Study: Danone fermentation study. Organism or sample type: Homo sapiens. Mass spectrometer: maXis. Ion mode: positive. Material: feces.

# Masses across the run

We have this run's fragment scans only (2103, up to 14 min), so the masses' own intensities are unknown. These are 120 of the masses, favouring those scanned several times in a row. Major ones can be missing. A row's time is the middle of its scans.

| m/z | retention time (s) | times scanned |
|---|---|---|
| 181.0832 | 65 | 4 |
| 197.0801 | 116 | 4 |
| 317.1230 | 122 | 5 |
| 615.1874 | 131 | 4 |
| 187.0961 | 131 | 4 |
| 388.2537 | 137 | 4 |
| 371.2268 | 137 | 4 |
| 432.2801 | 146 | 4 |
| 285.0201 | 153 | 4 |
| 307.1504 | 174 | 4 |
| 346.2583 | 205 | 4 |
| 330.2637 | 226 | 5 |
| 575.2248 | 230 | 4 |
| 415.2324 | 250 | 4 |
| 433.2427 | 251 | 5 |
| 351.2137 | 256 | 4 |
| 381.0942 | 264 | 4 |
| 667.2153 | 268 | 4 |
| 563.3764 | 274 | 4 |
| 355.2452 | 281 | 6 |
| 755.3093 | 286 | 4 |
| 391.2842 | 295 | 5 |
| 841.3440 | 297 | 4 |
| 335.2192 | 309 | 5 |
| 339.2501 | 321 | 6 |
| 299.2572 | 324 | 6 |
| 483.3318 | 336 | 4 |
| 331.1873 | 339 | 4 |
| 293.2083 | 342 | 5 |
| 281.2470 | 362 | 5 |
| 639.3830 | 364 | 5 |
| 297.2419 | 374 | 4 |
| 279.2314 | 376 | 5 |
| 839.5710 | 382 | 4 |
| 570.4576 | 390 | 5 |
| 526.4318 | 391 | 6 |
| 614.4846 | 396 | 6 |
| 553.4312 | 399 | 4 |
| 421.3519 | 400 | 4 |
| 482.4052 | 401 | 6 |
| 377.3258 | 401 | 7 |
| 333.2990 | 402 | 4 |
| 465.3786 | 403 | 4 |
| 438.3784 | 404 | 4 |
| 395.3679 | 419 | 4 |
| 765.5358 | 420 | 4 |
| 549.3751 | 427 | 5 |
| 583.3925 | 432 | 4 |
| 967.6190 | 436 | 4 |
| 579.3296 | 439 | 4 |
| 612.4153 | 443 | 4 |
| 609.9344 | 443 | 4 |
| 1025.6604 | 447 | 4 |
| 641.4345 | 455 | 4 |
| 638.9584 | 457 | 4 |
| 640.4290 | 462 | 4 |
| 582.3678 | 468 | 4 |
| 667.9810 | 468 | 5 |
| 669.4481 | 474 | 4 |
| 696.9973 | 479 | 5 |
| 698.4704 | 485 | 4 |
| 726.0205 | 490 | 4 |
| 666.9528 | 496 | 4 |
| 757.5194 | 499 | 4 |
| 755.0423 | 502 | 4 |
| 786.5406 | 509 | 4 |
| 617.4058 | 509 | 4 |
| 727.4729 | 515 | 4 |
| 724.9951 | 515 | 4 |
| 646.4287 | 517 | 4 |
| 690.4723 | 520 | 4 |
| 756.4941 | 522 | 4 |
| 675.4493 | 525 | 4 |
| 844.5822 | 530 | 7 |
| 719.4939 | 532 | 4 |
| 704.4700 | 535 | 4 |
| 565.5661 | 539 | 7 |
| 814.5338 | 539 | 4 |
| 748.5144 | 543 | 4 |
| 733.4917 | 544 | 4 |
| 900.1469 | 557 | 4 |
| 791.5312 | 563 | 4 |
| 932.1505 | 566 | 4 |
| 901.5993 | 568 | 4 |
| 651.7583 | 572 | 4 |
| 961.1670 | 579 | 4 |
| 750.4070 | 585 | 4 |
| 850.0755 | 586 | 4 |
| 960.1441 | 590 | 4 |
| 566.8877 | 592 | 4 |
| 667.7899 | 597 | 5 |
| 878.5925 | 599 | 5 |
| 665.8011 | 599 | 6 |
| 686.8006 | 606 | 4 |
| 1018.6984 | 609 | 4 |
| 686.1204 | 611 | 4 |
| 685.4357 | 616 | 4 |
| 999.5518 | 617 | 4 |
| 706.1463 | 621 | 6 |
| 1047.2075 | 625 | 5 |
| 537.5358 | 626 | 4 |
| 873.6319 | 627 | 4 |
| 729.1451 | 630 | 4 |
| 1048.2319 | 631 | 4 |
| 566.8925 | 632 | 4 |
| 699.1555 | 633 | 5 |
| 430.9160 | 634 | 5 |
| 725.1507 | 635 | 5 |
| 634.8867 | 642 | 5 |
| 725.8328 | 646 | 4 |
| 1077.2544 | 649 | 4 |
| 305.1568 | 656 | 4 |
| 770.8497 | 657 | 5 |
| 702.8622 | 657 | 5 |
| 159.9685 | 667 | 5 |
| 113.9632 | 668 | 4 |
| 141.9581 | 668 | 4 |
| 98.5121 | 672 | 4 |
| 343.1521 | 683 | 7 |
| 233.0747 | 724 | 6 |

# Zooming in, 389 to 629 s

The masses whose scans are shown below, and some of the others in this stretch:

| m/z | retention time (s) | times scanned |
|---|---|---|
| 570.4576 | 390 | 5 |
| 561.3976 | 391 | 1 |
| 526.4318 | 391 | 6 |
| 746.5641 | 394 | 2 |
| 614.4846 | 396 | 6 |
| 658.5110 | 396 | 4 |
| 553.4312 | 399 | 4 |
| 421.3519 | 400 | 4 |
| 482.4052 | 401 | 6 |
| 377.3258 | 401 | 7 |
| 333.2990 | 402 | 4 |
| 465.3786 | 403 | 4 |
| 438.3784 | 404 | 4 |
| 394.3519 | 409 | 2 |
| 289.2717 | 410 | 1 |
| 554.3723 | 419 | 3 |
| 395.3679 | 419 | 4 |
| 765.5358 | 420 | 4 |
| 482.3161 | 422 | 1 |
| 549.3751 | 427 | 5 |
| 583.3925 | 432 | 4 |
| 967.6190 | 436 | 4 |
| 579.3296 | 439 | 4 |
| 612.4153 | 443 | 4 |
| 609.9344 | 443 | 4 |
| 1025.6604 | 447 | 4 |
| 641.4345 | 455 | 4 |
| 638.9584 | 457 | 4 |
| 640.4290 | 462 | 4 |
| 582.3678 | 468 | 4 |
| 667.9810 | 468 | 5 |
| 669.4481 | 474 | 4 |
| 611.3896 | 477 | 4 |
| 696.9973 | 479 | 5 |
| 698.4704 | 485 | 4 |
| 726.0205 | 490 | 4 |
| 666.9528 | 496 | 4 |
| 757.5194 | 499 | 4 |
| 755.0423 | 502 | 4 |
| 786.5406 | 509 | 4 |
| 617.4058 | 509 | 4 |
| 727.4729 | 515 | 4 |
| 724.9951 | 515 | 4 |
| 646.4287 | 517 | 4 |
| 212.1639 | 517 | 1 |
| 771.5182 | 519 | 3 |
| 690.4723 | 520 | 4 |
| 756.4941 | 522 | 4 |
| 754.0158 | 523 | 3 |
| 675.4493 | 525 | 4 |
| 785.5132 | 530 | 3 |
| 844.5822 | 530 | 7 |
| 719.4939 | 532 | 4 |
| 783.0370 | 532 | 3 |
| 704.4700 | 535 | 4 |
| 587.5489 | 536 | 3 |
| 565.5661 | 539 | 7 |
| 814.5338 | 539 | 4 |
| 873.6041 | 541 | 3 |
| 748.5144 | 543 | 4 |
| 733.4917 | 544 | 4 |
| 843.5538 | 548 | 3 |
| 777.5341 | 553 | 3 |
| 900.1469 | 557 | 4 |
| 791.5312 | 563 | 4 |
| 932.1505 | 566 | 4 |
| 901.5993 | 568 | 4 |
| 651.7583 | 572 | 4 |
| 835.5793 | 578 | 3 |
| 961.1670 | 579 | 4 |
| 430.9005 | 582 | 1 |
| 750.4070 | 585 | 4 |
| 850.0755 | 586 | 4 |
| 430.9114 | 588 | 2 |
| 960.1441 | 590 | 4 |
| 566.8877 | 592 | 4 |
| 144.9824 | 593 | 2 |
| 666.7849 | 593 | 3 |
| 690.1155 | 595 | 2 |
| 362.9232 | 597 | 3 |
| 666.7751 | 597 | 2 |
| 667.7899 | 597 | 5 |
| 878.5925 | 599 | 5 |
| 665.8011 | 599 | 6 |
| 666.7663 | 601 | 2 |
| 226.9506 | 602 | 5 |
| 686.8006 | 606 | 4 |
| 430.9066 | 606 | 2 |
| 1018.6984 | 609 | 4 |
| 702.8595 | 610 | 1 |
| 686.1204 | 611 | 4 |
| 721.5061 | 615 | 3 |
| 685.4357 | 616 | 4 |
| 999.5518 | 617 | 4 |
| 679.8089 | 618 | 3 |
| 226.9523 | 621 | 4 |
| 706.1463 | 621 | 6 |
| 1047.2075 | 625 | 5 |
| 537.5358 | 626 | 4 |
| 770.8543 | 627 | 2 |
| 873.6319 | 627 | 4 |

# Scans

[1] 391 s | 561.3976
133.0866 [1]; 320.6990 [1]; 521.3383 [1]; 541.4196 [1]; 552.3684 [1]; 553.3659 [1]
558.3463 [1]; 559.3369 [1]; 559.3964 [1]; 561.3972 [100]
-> Tentative composition C28H58NaO9+.

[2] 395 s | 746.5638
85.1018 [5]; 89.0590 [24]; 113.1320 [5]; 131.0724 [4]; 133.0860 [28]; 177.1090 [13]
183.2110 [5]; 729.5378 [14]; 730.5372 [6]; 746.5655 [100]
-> C37H80NO13+; most likely C37H76O13 as [M+NH4]+. No structure assigned. Estimated probability 0.94. Likely class: Organooxygen compounds.
Peaks: 85.1018 = C6H13+; 89.0590 = C4H9O2+; 113.1320 = C8H17+; 133.0860 = C6H13O3+; 183.2110 = C13H27+; 729.5378 = C37H77O13+ loss of NH3; 746.5655 = C37H80NO13+ (precursor)
Chance of each structure for C37H76O13 [M+NH4]+: CCCCCCCCCCCCCOCCOCCOCCOCCOCCOCCOCCOCCOCCOCCOCCOCCO 0.34; CC(C)CCCCCCCCCCOCCOCCOCCOCCOCCOCCOCCOCCOCCOCCOCCOCCO 0.06; not listed 0.60

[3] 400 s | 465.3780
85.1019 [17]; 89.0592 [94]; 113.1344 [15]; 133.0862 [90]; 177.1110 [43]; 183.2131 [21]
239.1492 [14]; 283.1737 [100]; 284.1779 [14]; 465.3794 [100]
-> C25H53O7+; most likely C25H52O7 as [M+H]+. No structure assigned. Estimated probability 0.98.
Peaks: 85.1019 = C6H13+; 239.1492 = C10H23O6+; 283.1737 = C12H27O7+ loss of C13H26; 465.3794 = C25H53O7+ (precursor)
Chance of each structure for C25H52O7 [M+H]+: CCCCCCCCCCCCCOCCOCCOCCOCCOCCOCCO 0.34; CC(C)CCCCCCCCCCOCCOCCOCCOCCOCCOCCO 0.13; not listed 0.53

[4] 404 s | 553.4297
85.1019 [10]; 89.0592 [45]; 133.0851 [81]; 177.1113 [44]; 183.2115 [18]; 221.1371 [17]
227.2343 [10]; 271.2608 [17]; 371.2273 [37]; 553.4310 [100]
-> C29H61O9+; most likely C29H60O9 as [M+H]+. No structure assigned. Estimated probability 0.97. Likely class: Organooxygen compounds.
Peaks: 85.1019 = C6H13+; 89.0592 = C4H9O2+; 133.0851 = C6H13O3+; 177.1113 = C8H17O4+; 183.2115 = C13H27+; 221.1371 = C10H21O5+; 371.2273 = C16H35O9+ loss of C13H26; 553.4310 = C29H61O9+ (precursor)
Chance of each structure for C29H60O9 [M+H]+: CCCCCCCCCCCCCOCCOCCOCCOCCOCCOCCOCCOCCO 0.36; CC(C)CCCCCCCCCCOCCOCCOCCOCCOCCOCCOCCOCCO 0.05; not listed 0.59

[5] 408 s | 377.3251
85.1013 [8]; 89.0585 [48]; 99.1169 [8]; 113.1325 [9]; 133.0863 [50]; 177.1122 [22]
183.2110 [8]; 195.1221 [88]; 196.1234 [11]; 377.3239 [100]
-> C21H45O5+; most likely C21H44O5 as [M+H]+. No structure assigned. Estimated probability 0.97. Likely class: Organooxygen compounds.
Peaks: 85.1013 = C6H13+; 99.1169 = C7H15+; 113.1325 = C8H17+; 183.2110 = C13H27+ loss of C8H18O5; 195.1221 = C8H19O5+ loss of C13H26; 377.3239 = C21H45O5+ (precursor)
Chance of each structure for C21H44O5 [M+H]+: 2-[2-[2-(2-tridecoxyethoxy)ethoxy]ethoxy]ethanol, CCCCCCCCCCCCCOCCOCCOCCOCCO 0.43; 2-[2-[2-[2-(11-methyldodecoxy)ethoxy]ethoxy]ethoxy]ethanol, CC(C)CCCCCCCCCCOCCOCCOCCOCCO 0.05; not listed 0.52

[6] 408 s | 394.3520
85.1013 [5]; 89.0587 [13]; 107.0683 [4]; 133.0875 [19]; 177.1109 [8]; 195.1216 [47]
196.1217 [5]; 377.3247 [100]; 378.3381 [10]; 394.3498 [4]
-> C21H48NO5+; most likely C21H44O5 as [M+NH4]+. No structure assigned. Estimated probability 0.91.
Peaks: 85.1013 = C6H13+; 195.1216 = C8H19O5+ loss of C13H29N; 377.3247 = C21H45O5+ loss of NH3; 394.3498 = C21H48NO5+ (precursor)
Chance of each structure for C21H44O5 [M+NH4]+: 2-[2-[2-(2-tridecoxyethoxy)ethoxy]ethoxy]ethanol, CCCCCCCCCCCCCOCCOCCOCCOCCO 0.25; 2-[2-[2-[2-(11-methyldodecoxy)ethoxy]ethoxy]ethoxy]ethanol, CC(C)CCCCCCCCCCOCCOCCOCCOCCO 0.03; not listed 0.72

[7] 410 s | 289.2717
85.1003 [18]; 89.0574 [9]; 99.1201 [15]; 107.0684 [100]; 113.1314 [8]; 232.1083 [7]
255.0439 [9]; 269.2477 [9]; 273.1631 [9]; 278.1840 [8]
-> Tentative composition C17H37O3+. A better scan would help confirm this. Some main peaks are unassigned, so the spectrum may be mixed.

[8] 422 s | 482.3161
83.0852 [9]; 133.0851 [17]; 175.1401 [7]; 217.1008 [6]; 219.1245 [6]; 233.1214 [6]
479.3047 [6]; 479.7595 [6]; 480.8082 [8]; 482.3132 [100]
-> By mass alone: 83.0852 C6H11+. No confident formula. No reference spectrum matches.

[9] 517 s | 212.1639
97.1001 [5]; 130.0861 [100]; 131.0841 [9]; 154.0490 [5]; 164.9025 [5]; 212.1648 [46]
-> C12H22NO2+; most likely C12H21NO2 as [M+H]+. No structure assigned. Estimated probability 0.90.
Peaks: 97.1001 = C7H13+ loss of C5H9NO2; 130.0861 = C6H12NO2+ loss of C6H10; 212.1648 = C12H22NO2+ (precursor)

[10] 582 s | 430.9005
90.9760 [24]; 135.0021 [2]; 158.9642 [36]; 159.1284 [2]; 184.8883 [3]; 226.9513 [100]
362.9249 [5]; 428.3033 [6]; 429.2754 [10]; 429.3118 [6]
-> Reads as inorganic or metal-containing ion. Estimated probability 0.80.

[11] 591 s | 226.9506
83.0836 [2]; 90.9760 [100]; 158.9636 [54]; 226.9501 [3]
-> Reads as salt cluster ion. Estimated probability 0.80.

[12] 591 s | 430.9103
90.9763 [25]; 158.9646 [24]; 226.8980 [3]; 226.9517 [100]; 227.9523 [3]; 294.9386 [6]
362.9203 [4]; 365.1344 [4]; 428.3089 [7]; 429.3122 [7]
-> Reads as salt cluster ion. Estimated probability 0.80.

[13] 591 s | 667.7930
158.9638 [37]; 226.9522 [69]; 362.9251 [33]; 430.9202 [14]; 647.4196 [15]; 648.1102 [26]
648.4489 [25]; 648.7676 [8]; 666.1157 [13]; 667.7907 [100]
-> Reads as inorganic or metal-containing ion. Estimated probability 0.80.

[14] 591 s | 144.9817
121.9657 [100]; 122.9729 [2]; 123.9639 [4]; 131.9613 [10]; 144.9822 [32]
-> Reads as inorganic or metal-containing ion. Estimated probability 0.80.

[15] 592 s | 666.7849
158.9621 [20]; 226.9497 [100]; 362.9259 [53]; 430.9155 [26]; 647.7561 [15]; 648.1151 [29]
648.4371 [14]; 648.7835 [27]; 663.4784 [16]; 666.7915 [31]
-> Reads as inorganic or metal-containing ion. Estimated probability 0.65.

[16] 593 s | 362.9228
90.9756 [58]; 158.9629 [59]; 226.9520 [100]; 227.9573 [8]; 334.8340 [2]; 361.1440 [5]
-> Reads as salt cluster ion. Estimated probability 0.80.

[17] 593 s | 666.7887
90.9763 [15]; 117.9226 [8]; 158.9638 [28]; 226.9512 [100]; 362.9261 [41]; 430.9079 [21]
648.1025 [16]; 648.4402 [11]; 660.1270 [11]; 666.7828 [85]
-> Reads as inorganic or metal-containing ion. Estimated probability 0.80.

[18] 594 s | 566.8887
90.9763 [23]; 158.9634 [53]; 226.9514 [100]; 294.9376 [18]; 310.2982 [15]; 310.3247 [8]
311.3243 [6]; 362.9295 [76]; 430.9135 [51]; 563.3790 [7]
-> Reads as salt cluster ion. Estimated probability 0.80.

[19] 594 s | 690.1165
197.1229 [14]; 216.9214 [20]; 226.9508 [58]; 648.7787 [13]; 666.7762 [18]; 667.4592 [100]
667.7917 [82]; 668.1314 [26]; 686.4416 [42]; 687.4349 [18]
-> Reads as inorganic or metal-containing ion. Estimated probability 0.65.

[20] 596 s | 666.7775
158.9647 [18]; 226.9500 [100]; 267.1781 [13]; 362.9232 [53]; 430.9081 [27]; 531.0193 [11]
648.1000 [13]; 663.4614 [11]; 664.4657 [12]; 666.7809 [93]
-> Reads as inorganic or metal-containing ion. Estimated probability 0.80.

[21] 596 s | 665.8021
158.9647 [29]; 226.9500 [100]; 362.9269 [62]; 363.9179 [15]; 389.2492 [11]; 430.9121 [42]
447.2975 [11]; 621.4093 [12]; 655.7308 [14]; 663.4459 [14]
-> Reads as inorganic or metal-containing ion. A better scan would help confirm this. Estimated probability 0.78.

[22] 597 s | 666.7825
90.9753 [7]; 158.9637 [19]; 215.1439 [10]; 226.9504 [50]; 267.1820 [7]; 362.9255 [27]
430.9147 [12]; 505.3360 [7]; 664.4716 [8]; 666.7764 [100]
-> Reads as inorganic or metal-containing ion. A better scan would help confirm this. Estimated probability 0.78.

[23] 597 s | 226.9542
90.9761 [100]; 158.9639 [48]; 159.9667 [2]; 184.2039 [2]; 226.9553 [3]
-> Reads as salt cluster ion. Estimated probability 0.97.

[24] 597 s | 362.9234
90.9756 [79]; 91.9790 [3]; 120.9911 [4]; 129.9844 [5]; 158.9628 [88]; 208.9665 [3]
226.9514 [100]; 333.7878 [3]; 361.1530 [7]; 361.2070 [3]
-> Reads as salt cluster ion. Estimated probability 0.80.

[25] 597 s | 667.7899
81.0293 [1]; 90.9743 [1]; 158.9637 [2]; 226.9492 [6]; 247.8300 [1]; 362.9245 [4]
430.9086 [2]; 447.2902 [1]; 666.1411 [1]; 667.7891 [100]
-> Reads as inorganic or metal-containing ion. A better scan would help confirm this. Estimated probability 0.78.

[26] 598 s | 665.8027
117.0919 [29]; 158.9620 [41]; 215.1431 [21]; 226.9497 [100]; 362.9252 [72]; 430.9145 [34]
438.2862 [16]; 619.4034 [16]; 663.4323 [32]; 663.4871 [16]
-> Reads as inorganic or metal-containing ion. A better scan would help confirm this. Estimated probability 0.78.

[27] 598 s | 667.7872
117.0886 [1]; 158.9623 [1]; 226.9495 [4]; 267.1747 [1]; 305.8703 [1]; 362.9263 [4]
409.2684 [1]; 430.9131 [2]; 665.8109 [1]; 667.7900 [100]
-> Reads as inorganic or metal-containing ion. Estimated probability 0.80.

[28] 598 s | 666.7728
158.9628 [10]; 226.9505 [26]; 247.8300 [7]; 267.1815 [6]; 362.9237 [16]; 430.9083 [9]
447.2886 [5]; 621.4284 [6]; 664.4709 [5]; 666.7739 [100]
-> Reads as inorganic or metal-containing ion. A better scan would help confirm this. Estimated probability 0.78.

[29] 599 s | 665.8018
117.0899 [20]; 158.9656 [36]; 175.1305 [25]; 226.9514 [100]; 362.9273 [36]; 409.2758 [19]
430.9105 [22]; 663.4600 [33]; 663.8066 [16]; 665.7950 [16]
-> Reads as inorganic or metal-containing ion. Estimated probability 0.80.

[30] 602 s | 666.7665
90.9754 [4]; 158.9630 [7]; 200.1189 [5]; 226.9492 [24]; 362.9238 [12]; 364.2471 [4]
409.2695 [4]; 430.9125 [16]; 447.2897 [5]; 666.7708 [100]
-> Reads as inorganic or metal-containing ion. A better scan would help confirm this. Estimated probability 0.78.

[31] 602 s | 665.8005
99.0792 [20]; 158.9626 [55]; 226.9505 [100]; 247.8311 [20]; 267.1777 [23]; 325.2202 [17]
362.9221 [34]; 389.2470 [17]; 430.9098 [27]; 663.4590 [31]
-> Reads as inorganic or metal-containing ion. A better scan would help confirm this. Estimated probability 0.78.

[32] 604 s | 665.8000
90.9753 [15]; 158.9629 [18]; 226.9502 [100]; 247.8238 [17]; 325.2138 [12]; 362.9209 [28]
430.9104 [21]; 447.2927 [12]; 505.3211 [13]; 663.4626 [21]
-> Reads as inorganic or metal-containing ion. Estimated probability 0.80.

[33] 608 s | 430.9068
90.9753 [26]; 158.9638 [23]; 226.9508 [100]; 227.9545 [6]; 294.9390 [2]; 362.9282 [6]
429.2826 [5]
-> Reads as inorganic or metal-containing ion. Estimated probability 0.80.

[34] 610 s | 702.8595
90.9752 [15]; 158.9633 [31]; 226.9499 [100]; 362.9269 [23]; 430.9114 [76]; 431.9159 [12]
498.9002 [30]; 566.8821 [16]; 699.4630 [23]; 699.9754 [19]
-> Reads as salt cluster ion. A better scan would help confirm this. Estimated probability 0.84.

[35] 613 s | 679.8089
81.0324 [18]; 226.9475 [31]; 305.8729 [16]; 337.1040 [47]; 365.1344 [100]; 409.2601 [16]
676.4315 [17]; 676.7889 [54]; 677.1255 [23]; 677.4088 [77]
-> No confident formula. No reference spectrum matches.

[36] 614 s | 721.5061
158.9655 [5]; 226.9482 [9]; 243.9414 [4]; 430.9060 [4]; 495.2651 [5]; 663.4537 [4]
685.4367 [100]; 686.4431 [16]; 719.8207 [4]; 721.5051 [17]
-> Tentative composition C44H70N2O4P+. This ion alone may not settle the call. Some main peaks are unassigned, so the spectrum may be mixed.

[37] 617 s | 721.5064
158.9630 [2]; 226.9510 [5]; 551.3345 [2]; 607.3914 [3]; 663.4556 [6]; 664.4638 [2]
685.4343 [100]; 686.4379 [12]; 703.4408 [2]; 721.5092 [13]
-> Tentative composition C44H70N2O4P+. This ion alone may not settle the call. Some main peaks are unassigned, so the spectrum may be mixed.

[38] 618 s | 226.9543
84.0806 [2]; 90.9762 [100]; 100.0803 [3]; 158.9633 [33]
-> Reads as salt cluster ion. Estimated probability 0.97.

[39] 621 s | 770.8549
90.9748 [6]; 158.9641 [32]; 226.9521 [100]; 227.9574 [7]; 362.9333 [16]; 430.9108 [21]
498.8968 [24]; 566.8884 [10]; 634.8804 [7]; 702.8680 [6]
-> Reads as salt cluster ion. A better scan would help confirm this. Estimated probability 0.83.

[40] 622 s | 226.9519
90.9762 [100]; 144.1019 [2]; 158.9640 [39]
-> Reads as salt cluster ion. Estimated probability 0.97.

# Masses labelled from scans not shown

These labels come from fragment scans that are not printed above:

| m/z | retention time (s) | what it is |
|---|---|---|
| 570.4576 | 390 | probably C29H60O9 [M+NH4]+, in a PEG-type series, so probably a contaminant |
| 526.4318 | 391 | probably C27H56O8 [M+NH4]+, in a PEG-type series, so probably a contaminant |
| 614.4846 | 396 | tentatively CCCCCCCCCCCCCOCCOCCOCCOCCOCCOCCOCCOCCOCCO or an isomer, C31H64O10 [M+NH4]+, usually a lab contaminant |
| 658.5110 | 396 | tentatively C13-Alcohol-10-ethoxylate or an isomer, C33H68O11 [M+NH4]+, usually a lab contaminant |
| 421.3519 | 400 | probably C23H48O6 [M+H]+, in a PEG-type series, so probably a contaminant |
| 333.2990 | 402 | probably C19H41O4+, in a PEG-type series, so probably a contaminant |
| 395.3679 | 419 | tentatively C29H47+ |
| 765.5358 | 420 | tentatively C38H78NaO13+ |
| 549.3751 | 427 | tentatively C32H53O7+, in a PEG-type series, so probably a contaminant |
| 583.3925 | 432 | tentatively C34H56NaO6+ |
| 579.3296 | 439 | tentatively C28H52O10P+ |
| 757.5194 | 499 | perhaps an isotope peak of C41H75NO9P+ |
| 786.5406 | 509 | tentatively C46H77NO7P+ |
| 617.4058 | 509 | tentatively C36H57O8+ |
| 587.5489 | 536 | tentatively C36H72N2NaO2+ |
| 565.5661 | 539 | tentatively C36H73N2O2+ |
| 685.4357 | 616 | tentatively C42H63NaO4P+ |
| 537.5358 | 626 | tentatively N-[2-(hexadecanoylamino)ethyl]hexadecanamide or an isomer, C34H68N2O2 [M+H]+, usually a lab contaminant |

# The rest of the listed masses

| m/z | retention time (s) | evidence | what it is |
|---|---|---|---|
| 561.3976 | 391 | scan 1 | tentatively C28H58NaO9+ |
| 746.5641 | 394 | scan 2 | probably C37H76O13 [M+NH4]+, in a PEG-type series, so probably a contaminant |
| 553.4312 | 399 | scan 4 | probably C29H60O9 [M+H]+, in a PEG-type series, so probably a contaminant |
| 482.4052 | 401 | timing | probably [M+NH4]+ of the molecule that gives 465.3786 (C25H52O7), in a PEG-type series, so probably a contaminant |
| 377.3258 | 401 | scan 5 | probably C21H44O5 [M+H]+, in a PEG-type series, so probably a contaminant |
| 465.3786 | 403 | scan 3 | probably C25H52O7 [M+H]+, in a PEG-type series, so probably a contaminant |
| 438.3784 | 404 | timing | probably [M+NH4]+ of the molecule that gives 421.3519 (C23H48O6), in a PEG-type series, so probably a contaminant |
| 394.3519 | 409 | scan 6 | probably C21H44O5 [M+NH4]+, in a PEG-type series, so probably a contaminant |
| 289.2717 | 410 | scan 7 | tentatively C17H37O3+ (the spectrum may be mixed), in a PEG-type series, so probably a contaminant |
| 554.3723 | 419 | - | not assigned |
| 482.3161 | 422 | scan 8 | not assigned |
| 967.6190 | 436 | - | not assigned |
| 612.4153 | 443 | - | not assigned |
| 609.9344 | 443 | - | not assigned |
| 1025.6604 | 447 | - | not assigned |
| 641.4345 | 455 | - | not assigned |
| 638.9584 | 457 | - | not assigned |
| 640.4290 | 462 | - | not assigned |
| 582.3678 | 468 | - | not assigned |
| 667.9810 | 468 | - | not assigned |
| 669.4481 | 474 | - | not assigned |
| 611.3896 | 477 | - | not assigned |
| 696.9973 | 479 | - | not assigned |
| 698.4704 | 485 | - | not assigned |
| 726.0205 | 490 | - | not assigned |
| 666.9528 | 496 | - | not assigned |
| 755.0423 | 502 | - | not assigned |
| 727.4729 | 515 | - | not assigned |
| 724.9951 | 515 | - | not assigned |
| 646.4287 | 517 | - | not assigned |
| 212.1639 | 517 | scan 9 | probably C12H21NO2 [M+H]+ |
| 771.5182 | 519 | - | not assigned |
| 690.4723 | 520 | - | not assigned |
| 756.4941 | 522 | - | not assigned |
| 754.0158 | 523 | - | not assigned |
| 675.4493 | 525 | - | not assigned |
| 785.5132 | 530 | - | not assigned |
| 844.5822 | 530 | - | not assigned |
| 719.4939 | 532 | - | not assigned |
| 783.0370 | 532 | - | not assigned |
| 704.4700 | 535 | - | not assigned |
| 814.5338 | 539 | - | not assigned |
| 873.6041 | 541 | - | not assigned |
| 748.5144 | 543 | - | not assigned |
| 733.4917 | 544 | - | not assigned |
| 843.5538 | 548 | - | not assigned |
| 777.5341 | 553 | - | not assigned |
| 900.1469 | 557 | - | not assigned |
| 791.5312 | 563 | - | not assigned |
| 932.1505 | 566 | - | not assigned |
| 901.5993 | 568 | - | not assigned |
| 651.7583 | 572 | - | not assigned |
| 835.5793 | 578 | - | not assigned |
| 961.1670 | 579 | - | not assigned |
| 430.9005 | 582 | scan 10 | probably an inorganic or metal-containing ion |
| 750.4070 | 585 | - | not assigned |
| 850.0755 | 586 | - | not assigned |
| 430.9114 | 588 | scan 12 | probably a salt cluster ion |
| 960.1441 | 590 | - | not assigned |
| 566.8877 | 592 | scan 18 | probably a salt cluster ion |
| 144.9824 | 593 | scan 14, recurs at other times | probably an inorganic or metal-containing ion (perhaps background, or a peak's tail) |
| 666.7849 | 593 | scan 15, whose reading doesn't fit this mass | not assigned |
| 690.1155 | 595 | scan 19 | probably an inorganic or metal-containing ion |
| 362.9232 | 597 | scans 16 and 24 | probably a salt cluster ion |
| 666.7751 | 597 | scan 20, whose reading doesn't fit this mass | not assigned |
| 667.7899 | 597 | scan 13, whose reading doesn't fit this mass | not assigned |
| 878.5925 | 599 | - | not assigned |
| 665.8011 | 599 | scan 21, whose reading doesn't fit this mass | not assigned |
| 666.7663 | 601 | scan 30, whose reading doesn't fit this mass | not assigned |
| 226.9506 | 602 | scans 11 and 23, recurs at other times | probably a salt cluster ion (perhaps background, or a peak's tail) |
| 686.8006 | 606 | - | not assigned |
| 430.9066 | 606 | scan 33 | probably an inorganic or metal-containing ion |
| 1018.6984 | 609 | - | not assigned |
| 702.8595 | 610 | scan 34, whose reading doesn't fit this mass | not assigned |
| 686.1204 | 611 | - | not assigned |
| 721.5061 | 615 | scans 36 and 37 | tentatively C44H70N2O4P+ (the spectrum may be mixed) |
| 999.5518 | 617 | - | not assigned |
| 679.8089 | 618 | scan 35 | not assigned |
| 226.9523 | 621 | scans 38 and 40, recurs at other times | probably a salt cluster ion (perhaps background, or a peak's tail) |
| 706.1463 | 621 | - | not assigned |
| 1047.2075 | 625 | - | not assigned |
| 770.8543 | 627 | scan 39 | probably a salt cluster ion |
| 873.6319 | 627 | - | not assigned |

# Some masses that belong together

- At 400 s, 2 masses probably come from one molecule, C23H48O6, in a PEG-type series, so probably a contaminant: 421.3519 [M+H]+ and 438.3784 [M+NH4]+.
- At 403 s, 2 masses probably come from one molecule, C25H52O7, in a PEG-type series, so probably a contaminant: 465.3786 [M+H]+ and 482.4052 [M+NH4]+.